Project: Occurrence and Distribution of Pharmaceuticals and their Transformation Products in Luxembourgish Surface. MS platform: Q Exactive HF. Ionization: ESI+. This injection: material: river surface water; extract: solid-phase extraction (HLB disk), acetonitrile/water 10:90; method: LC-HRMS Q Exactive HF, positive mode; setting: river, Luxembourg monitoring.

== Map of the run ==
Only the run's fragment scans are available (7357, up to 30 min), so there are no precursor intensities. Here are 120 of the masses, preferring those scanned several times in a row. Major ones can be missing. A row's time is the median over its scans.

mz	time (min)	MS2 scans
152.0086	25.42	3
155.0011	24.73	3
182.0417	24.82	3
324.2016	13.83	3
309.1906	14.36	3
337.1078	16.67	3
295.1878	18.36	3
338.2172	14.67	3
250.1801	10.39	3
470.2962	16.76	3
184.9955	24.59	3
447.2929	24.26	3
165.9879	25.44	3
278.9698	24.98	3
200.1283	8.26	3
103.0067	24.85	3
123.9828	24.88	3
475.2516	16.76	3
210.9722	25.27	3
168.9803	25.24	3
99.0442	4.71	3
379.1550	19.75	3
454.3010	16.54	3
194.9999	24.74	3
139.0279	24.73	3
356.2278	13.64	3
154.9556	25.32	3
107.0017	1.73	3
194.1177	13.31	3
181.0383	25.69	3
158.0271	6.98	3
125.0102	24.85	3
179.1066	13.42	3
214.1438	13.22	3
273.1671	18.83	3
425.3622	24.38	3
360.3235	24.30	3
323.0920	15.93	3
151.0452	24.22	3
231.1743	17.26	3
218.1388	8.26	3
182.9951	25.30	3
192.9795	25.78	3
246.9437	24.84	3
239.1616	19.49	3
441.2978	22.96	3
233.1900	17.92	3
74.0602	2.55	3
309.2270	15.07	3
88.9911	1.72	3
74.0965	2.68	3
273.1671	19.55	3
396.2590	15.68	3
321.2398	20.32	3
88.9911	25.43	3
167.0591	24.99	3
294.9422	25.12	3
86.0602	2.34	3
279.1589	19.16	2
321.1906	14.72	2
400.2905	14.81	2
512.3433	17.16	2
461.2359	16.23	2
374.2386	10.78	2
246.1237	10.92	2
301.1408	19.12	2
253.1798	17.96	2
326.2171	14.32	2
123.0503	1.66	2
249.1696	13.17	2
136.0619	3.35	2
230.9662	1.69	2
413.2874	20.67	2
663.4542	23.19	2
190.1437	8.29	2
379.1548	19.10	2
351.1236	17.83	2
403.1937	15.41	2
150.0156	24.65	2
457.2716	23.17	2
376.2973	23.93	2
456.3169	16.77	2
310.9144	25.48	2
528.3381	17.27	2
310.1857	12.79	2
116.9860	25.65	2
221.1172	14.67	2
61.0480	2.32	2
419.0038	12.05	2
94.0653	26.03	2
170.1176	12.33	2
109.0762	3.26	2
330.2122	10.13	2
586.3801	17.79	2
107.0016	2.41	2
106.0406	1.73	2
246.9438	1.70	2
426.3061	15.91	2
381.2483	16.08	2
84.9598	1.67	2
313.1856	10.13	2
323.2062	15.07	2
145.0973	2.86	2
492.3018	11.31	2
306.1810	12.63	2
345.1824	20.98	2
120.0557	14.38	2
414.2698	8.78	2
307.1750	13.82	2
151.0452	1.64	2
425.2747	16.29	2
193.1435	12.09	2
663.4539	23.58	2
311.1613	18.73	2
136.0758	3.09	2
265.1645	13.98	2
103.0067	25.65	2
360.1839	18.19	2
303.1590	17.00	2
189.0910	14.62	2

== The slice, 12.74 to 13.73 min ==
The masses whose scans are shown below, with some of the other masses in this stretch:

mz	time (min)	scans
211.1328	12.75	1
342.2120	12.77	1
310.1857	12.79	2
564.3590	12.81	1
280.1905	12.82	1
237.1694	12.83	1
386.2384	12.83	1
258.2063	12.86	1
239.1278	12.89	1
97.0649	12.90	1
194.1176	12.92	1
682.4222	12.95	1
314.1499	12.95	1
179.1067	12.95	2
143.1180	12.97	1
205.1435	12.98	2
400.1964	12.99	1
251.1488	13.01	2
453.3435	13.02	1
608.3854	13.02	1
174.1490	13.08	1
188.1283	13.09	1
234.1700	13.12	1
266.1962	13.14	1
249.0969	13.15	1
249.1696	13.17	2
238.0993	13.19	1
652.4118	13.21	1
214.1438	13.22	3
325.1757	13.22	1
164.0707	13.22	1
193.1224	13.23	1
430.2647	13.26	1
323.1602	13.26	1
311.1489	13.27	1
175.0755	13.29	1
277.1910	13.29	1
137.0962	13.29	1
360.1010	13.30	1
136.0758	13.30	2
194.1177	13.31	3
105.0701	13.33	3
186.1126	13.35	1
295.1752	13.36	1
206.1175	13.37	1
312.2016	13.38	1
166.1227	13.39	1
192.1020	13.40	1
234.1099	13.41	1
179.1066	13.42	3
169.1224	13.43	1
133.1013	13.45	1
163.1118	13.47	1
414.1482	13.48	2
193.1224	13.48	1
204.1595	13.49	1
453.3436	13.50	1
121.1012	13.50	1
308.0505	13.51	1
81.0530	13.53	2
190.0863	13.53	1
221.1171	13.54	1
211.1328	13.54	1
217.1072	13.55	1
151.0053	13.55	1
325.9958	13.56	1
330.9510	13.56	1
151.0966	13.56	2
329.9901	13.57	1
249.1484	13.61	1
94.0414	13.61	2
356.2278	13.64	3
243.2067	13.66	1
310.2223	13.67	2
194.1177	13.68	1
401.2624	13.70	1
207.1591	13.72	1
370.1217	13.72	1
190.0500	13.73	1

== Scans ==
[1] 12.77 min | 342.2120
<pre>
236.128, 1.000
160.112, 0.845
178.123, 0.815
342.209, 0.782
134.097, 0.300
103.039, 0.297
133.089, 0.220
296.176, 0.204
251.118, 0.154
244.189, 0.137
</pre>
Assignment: Low-mass fragments fit 134.097 C9H12N+, 103.039 C4H7O3+. Tentative formulas, best first: C14H32NO8+ 0.19. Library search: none.

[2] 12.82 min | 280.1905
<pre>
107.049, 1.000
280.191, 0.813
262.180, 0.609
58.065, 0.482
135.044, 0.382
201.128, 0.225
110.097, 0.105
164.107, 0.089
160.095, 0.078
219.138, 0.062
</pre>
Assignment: C16H26NO3+; most likely C16H25NO3 as [M+H]+. No structure assigned.
Peaks:
  m/z 280.191 precursor
  m/z 262.180 C16H24NO2+ (loss of H2O)
  m/z 219.138 C14H19O2+ (loss of C2H7NO)
  m/z 201.128 C14H17O+
  m/z 164.107 C10H14NO+
  m/z 135.044 C8H7O2+
  m/z 110.097 C7H12N+
  m/z 107.049 C7H7O+
  m/z 58.065 C3H8N+
Possible structures for C16H25NO3 [M+H]+ (probability):
  C[N+](C)([O-])CC(c1ccc(O)cc1)C1(O)CCCCC1 0.39
  Tramadol N-Oxide, COc1cccc(C2(O)CCCCC2C[N+](C)(C)[O-])c1 0.05
  other 0.56

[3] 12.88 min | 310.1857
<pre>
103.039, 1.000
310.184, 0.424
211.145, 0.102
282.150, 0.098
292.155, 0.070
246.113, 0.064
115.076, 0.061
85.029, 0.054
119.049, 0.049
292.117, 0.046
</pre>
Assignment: Low-mass fragments fit 115.076 C6H11O2+, 103.039 C4H7O3+, 85.029 C4H5O2+. Tentative formulas, best first: C13H28NO7+ 0.13. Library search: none.

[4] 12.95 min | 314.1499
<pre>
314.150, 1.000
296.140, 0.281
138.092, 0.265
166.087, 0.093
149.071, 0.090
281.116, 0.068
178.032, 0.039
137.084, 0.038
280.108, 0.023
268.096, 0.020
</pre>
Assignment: C17H20N3O3+; most likely C17H19N3O3 as [M+H]+. No structure assigned.
Peaks:
  m/z 314.150 precursor
  m/z 296.140 C17H18N3O2+ (loss of H2O)
  m/z 281.116 C16H15N3O2+•
  m/z 280.108 C16H14N3O2+
  m/z 166.087 C9H12NO2+
  m/z 149.071 C8H9N2O+
  m/z 138.092 C8H12NO+
  m/z 137.084 C8H11NO+•

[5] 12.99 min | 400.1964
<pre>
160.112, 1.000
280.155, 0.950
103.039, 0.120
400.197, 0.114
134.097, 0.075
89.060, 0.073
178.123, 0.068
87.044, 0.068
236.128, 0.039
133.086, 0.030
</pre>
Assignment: Tentative formulas, best first: C19H30NO8+ 0.86. If right, neutral C19H26O8, [M+NH4]+. If C19H30NO8+: peaks explained: 280.155 C15H22NO4+, 178.123 C11H16NO+, 160.112 C11H14N+, 103.039 C4H7O3+, 89.060 C4H9O2+, 87.044 C4H7O2+. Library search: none.

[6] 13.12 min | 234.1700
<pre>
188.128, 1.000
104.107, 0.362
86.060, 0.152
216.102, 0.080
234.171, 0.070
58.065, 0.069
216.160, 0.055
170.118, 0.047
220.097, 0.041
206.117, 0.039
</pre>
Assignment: Composition C11H24NO4+; not identified further. Class: Organooxygen compounds.
Peaks:
  m/z 234.171 precursor
  m/z 216.160 C11H22NO3+ (loss of H2O)
  m/z 188.128 C9H18NO3+ (loss of C2H6O)
  m/z 170.118 C9H16NO2+
  m/z 104.107 C5H14NO+
  m/z 86.060 C4H8NO+
  m/z 58.065 C3H8N+

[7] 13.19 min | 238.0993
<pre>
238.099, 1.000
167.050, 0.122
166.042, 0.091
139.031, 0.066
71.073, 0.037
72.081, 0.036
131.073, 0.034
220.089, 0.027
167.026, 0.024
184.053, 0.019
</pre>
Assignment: Neutral formula C13H18ClNO2 ([M+H-H2O]+); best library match Radafaxine, SMILES CC1NC(C)(C)COC1(O)c1cccc(Cl)c1. (Organoheterocyclic compounds / Oxazinanes).
Peaks:
  m/z 238.099 precursor
  m/z 220.089 C13H15ClN+ (loss of H2O)
  m/z 184.053 C9H11ClNO+ (loss of C4H6)
  m/z 167.050 C9H10ClN+•
  m/z 167.026 C9H8ClO+ (loss of C4H9N)
  m/z 166.042 C9H9ClN+ (loss of C4H8O)
  m/z 139.031 C8H8Cl+ (loss of C5H9NO)
  m/z 131.073 C9H9N+•
  m/z 72.081 C4H10N+

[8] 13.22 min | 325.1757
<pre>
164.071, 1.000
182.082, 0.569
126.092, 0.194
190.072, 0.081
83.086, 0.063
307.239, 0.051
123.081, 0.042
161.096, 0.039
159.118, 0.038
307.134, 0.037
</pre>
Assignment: Composition C16H25N2O5+; not identified further.
Peaks:
  m/z 190.072 C7H12NO5+
  m/z 182.082 C9H12NO3+
  m/z 164.071 C9H10NO2+
  m/z 126.092 C7H12NO+
  m/z 123.081 C8H11O+
  m/z 83.086 C6H11+

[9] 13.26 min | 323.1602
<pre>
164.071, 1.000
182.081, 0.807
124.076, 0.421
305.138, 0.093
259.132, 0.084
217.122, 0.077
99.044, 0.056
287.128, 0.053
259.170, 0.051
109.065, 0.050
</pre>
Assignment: Ion formula probably C16H23N2O5+.
Peaks:
  m/z 217.122 C14H17O2+
  m/z 182.081 C9H12NO3+
  m/z 164.071 C9H10NO2+
  m/z 124.076 C7H10NO+
  m/z 109.065 C7H9O+
  m/z 99.044 C5H7O2+

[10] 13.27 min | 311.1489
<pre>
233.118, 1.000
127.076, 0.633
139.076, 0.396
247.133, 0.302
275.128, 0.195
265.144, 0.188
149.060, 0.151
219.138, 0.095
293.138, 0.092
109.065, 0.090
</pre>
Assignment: C16H23O6+; most likely C16H22O6 as [M+H]+. No structure assigned.
Peaks:
  m/z 293.138 C16H21O5+ (loss of H2O)
  m/z 275.128 C16H19O4+ (loss of 2 H2O)
  m/z 265.144 C15H21O4+ (loss of CH2O2)
  m/z 247.133 C15H19O3+ (loss of CH2O2 + H2O)
  m/z 233.118 C14H17O3+ (loss of C2H6O3)
  m/z 219.138 C14H19O2+ (loss of C2H4O4)
  m/z 149.060 C9H9O2+
  m/z 139.076 C8H11O2+
  m/z 127.076 C7H11O2+
  m/z 109.065 C7H9O+

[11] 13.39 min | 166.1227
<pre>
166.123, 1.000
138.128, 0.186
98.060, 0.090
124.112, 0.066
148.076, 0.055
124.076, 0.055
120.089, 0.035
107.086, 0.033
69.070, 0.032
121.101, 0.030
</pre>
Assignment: Composition C10H16NO+; not identified further.
Peaks:
  m/z 166.123 precursor
  m/z 138.128 C9H16N+ (loss of CO)
  m/z 124.112 C8H14N+ (loss of C2H2O)
  m/z 124.076 C7H10NO+ (loss of C3H6)
  m/z 121.101 C9H13+ (loss of CH3NO)
  m/z 107.086 C8H11+ (loss of C2H5NO)
  m/z 98.060 C5H8NO+ (loss of C5H8)
  m/z 69.070 C5H9+ (loss of C5H7NO)

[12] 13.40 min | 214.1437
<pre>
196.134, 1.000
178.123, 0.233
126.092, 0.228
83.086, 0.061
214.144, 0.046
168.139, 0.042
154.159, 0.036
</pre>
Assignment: Composition C11H20NO3+; not identified further.
Peaks:
  m/z 214.144 precursor
  m/z 196.134 C11H18NO2+ (loss of H2O)
  m/z 178.123 C11H16NO+ (loss of 2 H2O)
  m/z 168.139 C10H18NO+ (loss of CH2O2)
  m/z 126.092 C7H12NO+ (loss of C4H8O2)
  m/z 83.086 C6H11+

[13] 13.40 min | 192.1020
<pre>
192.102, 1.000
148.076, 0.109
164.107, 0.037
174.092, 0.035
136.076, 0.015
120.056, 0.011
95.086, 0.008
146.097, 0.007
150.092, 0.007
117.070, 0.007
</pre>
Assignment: Composition C11H14NO2+; not identified further.
Peaks:
  m/z 192.102 precursor
  m/z 174.092 C11H12NO+ (loss of H2O)
  m/z 164.107 C10H14NO+ (loss of CO)
  m/z 150.092 C9H12NO+ (loss of C2H2O)
  m/z 148.076 C9H10NO+ (loss of C2H4O)
  m/z 146.097 C10H12N+ (loss of CH2O2)
  m/z 136.076 C8H10NO+ (loss of C3H4O)
  m/z 117.070 C9H9+ (loss of C2H5NO2)
  m/z 95.086 C7H11+ (loss of C4H3NO2)

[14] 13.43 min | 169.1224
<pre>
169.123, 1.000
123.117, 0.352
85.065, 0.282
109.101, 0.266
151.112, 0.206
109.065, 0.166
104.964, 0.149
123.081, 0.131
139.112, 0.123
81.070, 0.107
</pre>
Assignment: Composition C10H17O2+; not identified further.
Peaks:
  m/z 169.123 precursor
  m/z 151.112 C10H15O+ (loss of H2O)
  m/z 139.112 C9H15O+ (loss of CH2O)
  m/z 123.117 C9H15+ (loss of CH2O2)
  m/z 123.081 C8H11O+ (loss of C2H6O)
  m/z 109.101 C8H13+ (loss of C2H4O2)
  m/z 109.065 C7H9O+ (loss of C3H8O)
  m/z 85.065 C5H9O+ (loss of C5H8O)
  m/z 81.070 C6H9+ (loss of C4H8O2)

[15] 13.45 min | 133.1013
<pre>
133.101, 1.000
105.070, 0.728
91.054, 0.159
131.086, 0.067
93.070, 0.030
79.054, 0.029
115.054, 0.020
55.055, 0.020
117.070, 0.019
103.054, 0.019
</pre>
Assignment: Composition C10H13+; not identified further.
Peaks:
  m/z 133.101 precursor
  m/z 105.070 C8H9+ (loss of C2H4)
  m/z 93.070 C7H9+ (loss of C3H4)
  m/z 91.054 C7H7+ (loss of C3H6)
  m/z 79.054 C6H7+ (loss of C4H6)

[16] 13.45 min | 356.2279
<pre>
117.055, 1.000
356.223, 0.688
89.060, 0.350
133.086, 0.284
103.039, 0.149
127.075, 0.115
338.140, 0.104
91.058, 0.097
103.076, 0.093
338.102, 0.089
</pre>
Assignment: Tentative formulas, best first: C15H34NO8+ 0.68. If C15H34NO8+: peaks explained: 133.086 C6H13O3+, 127.075 C7H11O2+, 117.055 C5H9O3+, 103.076 C5H11O2+, 103.039 C4H7O3+, 89.060 C4H9O2+. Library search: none.

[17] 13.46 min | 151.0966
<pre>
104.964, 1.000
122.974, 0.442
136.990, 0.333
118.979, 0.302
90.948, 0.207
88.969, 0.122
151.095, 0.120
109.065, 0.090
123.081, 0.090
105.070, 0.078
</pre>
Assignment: C6H15O4+; most likely C6H14O4 as [M+H]+. No structure assigned. Much of the strong signal is not assigned to this ion.

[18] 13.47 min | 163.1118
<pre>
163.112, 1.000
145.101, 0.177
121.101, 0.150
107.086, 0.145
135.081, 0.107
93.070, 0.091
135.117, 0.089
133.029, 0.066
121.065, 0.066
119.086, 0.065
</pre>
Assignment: Composition C11H15O+; not identified further.
Peaks:
  m/z 163.112 precursor
  m/z 145.101 C11H13+ (loss of H2O)
  m/z 135.117 C10H15+ (loss of CO)
  m/z 135.081 C9H11O+ (loss of C2H4)
  m/z 121.101 C9H13+ (loss of C2H2O)
  m/z 121.065 C8H9O+ (loss of C3H6)
  m/z 119.086 C9H11+ (loss of C2H4O)
  m/z 107.086 C8H11+ (loss of C3H4O)
  m/z 93.070 C7H9+ (loss of C4H6O)

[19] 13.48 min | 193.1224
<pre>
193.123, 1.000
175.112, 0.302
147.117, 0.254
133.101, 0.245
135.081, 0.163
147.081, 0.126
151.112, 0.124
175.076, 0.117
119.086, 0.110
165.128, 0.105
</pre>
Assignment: Composition C12H17O2+; not identified further.
Peaks:
  m/z 193.123 precursor
  m/z 175.112 C12H15O+ (loss of H2O)
  m/z 165.128 C11H17O+ (loss of CO)
  m/z 151.112 C10H15O+ (loss of C2H2O)
  m/z 147.117 C11H15+ (loss of CH2O2)
  m/z 147.081 C10H11O+ (loss of C2H6O)
  m/z 135.081 C9H11O+ (loss of C3H6O)
  m/z 133.101 C10H13+ (loss of C2H4O2)
  m/z 119.086 C9H11+ (loss of C3H6O2)

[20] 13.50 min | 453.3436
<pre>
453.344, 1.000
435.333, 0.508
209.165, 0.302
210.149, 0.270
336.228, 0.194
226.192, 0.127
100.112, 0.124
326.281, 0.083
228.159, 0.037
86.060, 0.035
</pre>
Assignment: Composition C24H45N4O4+; not identified further. Class: Lactams.
Peaks:
  m/z 453.344 precursor
  m/z 435.333 C24H43N4O3+ (loss of H2O)
  m/z 336.228 C18H30N3O3+
  m/z 326.281 C18H36N3O2+
  m/z 228.159 C12H22NO3+
  m/z 226.192 C12H24N3O+
  m/z 210.149 C12H20NO2+
  m/z 209.165 C12H21N2O+
  m/z 100.112 C6H14N+
  m/z 86.060 C4H8NO+

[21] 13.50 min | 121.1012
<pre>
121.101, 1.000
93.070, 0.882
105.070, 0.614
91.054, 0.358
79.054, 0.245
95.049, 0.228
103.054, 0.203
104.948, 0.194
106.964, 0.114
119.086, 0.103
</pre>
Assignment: Composition C9H13+; not identified further.
Peaks:
  m/z 121.101 precursor
  m/z 105.070 C8H9+ (loss of CH4)
  m/z 93.070 C7H9+ (loss of C2H4)
  m/z 91.054 C7H7+ (loss of C2H6)
  m/z 79.054 C6H7+ (loss of C3H6)

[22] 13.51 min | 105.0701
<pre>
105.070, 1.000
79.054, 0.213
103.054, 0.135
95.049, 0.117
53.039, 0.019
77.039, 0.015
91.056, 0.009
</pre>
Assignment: Composition C8H9+; not identified further.

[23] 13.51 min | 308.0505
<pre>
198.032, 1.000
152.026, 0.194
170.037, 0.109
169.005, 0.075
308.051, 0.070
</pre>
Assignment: Clopidogrel carboxylic acid, O=C(O)C(c1ccccc1Cl)N1CCc2sccc2C1; C15H14ClNO2S, [M+H]+. No standard was run. Class: Carboxylic acids and derivatives.
Peaks:
  m/z 308.051 precursor
  m/z 198.032 C9H9ClNO2+
  m/z 170.037 C8H9ClNO+
  m/z 169.005 C8H6ClO2+ (piece *C(C(=O)O)c1ccccc1Cl)
  m/z 152.026 C8H7ClN+
Possible structures for C15H14ClNO2S [M+H]+ (probability):
  Clopidogrel carboxylic acid, O=C(O)C(c1ccccc1Cl)N1CCc2sccc2C1 0.99
  other 0.01

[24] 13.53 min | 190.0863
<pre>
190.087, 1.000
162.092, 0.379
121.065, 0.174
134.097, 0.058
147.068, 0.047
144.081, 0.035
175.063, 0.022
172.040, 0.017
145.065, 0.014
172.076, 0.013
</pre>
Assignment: Composition C11H12NO2+; not identified further.
Peaks:
  m/z 190.087 precursor
  m/z 162.092 C10H12NO+ (loss of CO)
  m/z 147.068 C9H9NO+•
  m/z 144.081 C10H10N+ (loss of CH2O2)
  m/z 134.097 C9H12N+ (loss of C2O2)
  m/z 121.065 C8H9O+ (loss of C3H3NO)

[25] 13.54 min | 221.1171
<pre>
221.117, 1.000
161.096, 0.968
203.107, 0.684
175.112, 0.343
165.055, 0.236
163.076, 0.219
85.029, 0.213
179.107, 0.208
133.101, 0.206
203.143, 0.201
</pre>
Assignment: Composition C13H17O3+; not identified further.
Peaks:
  m/z 221.117 precursor
  m/z 203.107 C13H15O2+ (loss of H2O)
  m/z 179.107 C11H15O2+ (loss of C2H2O)
  m/z 175.112 C12H15O+ (loss of CH2O2)
  m/z 165.055 C9H9O3+ (loss of C4H8)
  m/z 163.076 C10H11O2+ (loss of C3H6O)
  m/z 161.096 C11H13O+ (loss of C2H4O2)
  m/z 133.101 C10H13+ (loss of C3H4O3)
  m/z 85.029 C4H5O2+

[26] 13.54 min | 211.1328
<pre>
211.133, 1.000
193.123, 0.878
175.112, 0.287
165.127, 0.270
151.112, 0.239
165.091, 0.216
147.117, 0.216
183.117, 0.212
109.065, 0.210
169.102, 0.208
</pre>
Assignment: Composition C12H19O3+; not identified further.
Peaks:
  m/z 211.133 precursor
  m/z 193.123 C12H17O2+ (loss of H2O)
  m/z 175.112 C12H15O+ (loss of 2 H2O)
  m/z 165.127 C11H17O+ (loss of CH2O2)
  m/z 165.091 C10H13O2+ (loss of C2H6O)
  m/z 151.112 C10H15O+ (loss of C2H4O2)
  m/z 147.117 C11H15+ (loss of CH2O2 + H2O)
  m/z 109.065 C7H9O+

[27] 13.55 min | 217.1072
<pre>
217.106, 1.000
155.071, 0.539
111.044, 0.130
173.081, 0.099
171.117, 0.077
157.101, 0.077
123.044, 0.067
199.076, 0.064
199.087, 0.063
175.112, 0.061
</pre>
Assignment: Tentative formulas, best first: C10H17O5+ 0.66. If right, neutral C10H16O5, [M+H]+. If C10H17O5+: peaks explained: 173.081 C8H13O4+, 155.071 C8H11O3+, 123.044 C7H7O2+, 111.044 C6H7O2+. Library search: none.

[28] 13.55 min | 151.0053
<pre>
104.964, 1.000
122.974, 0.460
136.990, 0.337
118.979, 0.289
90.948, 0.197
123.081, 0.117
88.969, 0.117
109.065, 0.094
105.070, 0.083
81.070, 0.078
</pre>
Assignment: Reads as inorganic or metal-containing ion.

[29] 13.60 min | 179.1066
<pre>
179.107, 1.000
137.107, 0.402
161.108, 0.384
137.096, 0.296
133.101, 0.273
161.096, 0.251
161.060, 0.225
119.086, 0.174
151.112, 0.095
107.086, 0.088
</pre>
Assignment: Composition C11H15O2+; not identified further.
Peaks:
  m/z 179.107 precursor
  m/z 161.096 C11H13O+ (loss of H2O)
  m/z 151.112 C10H15O+ (loss of CO)
  m/z 137.096 C9H13O+ (loss of C2H2O)
  m/z 133.101 C10H13+ (loss of CH2O2)
  m/z 119.086 C9H11+ (loss of C2H4O2)
  m/z 107.086 C8H11+ (loss of C3H4O2)
Possible structures for C11H16O3 [M+H-H2O]+ (probability):
  Loliolide, CC1(C)CC(O)CC2(C)OC(=O)C=C12 0.12
  other 0.88

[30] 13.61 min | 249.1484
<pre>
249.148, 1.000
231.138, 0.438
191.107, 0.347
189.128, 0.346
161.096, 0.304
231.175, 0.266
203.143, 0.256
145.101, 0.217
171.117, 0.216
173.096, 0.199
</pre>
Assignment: C15H21O3+; most likely C15H20O3 as [M+H]+. No structure assigned. Class: Prenol lipids.
Peaks:
  m/z 249.148 precursor
  m/z 231.138 C15H19O2+ (loss of H2O)
  m/z 203.143 C14H19O+ (loss of CH2O2)
  m/z 191.107 C12H15O2+ (loss of C3H6O)
  m/z 189.128 C13H17O+ (loss of C2H4O2)
  m/z 173.096 C12H13O+ (loss of C3H8O2)
  m/z 171.117 C13H15+ (loss of C2H6O3)
  m/z 161.096 C11H13O+ (loss of C4H8O2)
  m/z 145.101 C11H13+

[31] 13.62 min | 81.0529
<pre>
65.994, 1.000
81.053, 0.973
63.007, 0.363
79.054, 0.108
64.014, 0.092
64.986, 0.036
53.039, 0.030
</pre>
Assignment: Ion formula probably C5H6N+. The selected precursor is its M+1 isotope peak.

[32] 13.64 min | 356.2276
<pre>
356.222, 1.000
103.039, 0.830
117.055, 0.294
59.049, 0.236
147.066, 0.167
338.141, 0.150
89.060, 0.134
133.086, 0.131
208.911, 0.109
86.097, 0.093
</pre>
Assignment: Low-mass fragments fit 133.086 C6H13O3+, 117.055 C5H9O3+, 103.039 C4H7O3+, 89.060 C4H9O2+, 86.097 C5H12N+, 59.049 C3H7O+. Often a marker: 133.086 (polyethylene glycol unit), 89.060 (polyethylene glycol unit); isomers are possible. Tentative formulas, best first: C15H34NO8+ 0.38. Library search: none.

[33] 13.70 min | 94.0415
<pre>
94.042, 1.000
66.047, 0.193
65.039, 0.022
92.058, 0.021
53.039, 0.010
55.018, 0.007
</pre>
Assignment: Precursor loses CO to 66.047. Low-mass fragments fit 65.039 C5H5+, 53.039 C4H5+. No confident formula. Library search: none.

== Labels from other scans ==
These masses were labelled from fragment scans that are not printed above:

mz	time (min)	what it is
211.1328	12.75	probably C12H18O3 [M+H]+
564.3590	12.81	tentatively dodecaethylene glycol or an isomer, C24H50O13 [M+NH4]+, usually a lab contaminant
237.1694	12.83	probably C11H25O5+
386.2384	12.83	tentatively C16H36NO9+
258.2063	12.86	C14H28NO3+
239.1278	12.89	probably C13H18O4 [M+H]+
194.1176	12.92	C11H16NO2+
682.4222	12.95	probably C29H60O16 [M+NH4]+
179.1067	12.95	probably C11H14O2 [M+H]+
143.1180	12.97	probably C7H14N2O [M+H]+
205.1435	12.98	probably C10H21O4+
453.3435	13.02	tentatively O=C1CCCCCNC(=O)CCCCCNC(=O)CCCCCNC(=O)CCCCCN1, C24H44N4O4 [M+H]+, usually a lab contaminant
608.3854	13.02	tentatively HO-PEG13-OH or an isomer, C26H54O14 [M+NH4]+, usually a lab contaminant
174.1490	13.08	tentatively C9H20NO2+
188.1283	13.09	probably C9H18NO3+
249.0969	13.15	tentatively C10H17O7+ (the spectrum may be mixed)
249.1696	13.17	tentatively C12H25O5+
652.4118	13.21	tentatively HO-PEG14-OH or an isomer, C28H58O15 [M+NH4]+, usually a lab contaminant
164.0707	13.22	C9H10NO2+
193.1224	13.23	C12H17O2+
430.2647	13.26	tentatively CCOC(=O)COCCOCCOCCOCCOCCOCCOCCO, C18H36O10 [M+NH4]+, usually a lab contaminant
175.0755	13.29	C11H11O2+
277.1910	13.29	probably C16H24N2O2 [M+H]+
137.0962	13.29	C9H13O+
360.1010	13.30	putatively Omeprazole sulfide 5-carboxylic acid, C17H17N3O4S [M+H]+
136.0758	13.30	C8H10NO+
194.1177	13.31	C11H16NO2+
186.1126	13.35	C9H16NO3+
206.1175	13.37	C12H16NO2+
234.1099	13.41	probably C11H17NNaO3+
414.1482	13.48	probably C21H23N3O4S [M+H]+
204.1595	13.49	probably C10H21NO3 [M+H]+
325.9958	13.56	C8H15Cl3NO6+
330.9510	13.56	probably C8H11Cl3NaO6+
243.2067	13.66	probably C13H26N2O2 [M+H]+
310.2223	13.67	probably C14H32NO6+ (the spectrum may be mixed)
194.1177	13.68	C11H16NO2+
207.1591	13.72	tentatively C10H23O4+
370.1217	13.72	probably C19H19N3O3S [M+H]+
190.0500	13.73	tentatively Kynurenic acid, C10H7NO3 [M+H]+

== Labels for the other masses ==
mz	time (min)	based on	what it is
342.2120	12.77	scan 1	not assigned
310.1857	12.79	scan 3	not assigned
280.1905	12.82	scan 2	probably C16H25NO3 [M+H]+
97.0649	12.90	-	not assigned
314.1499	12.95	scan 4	probably C17H19N3O3 [M+H]+
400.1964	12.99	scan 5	not assigned
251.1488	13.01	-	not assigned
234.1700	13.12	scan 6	C11H24NO4+
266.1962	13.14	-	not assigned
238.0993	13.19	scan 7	putatively Radafaxine, C13H18ClNO2 [M+H-H2O]+
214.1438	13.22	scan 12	C11H20NO3+
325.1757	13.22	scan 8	C16H25N2O5+
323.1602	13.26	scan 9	tentatively C16H23N2O5+
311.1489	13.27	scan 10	probably C16H22O6 [M+H]+
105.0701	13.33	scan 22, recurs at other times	probably C8H9+ (perhaps background, or a peak's tail)
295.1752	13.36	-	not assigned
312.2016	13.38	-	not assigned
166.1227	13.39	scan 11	C10H16NO+
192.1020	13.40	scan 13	C11H14NO2+
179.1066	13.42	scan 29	C11H15O2+
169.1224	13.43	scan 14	C10H17O2+
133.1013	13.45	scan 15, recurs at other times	C10H13+ (perhaps background, or a peak's tail)
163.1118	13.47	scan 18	C11H15O+
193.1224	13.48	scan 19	C12H17O2+
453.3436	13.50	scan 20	C24H45N4O4+
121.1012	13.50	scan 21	C9H13+
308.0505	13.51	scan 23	Clopidogrel carboxylic acid, C15H14ClNO2S [M+H]+
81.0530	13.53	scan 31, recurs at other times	perhaps an isotope peak of C5H6N+ (perhaps background, or a peak's tail)
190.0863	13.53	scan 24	C11H12NO2+
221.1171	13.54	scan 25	C13H17O3+
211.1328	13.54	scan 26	C12H19O3+
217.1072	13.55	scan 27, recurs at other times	not assigned (perhaps background, or a peak's tail)
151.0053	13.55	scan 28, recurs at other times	probably an inorganic or metal-containing ion (perhaps background, or a peak's tail)
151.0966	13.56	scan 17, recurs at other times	probably C6H14O4 [M+H]+ (the spectrum may be mixed) (perhaps background, or a peak's tail)
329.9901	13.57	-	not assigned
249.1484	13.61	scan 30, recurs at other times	probably C15H20O3 [M+H]+ (perhaps background, or a peak's tail)
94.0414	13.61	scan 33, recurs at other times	not assigned (perhaps background, or a peak's tail)
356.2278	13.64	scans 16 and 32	not assigned
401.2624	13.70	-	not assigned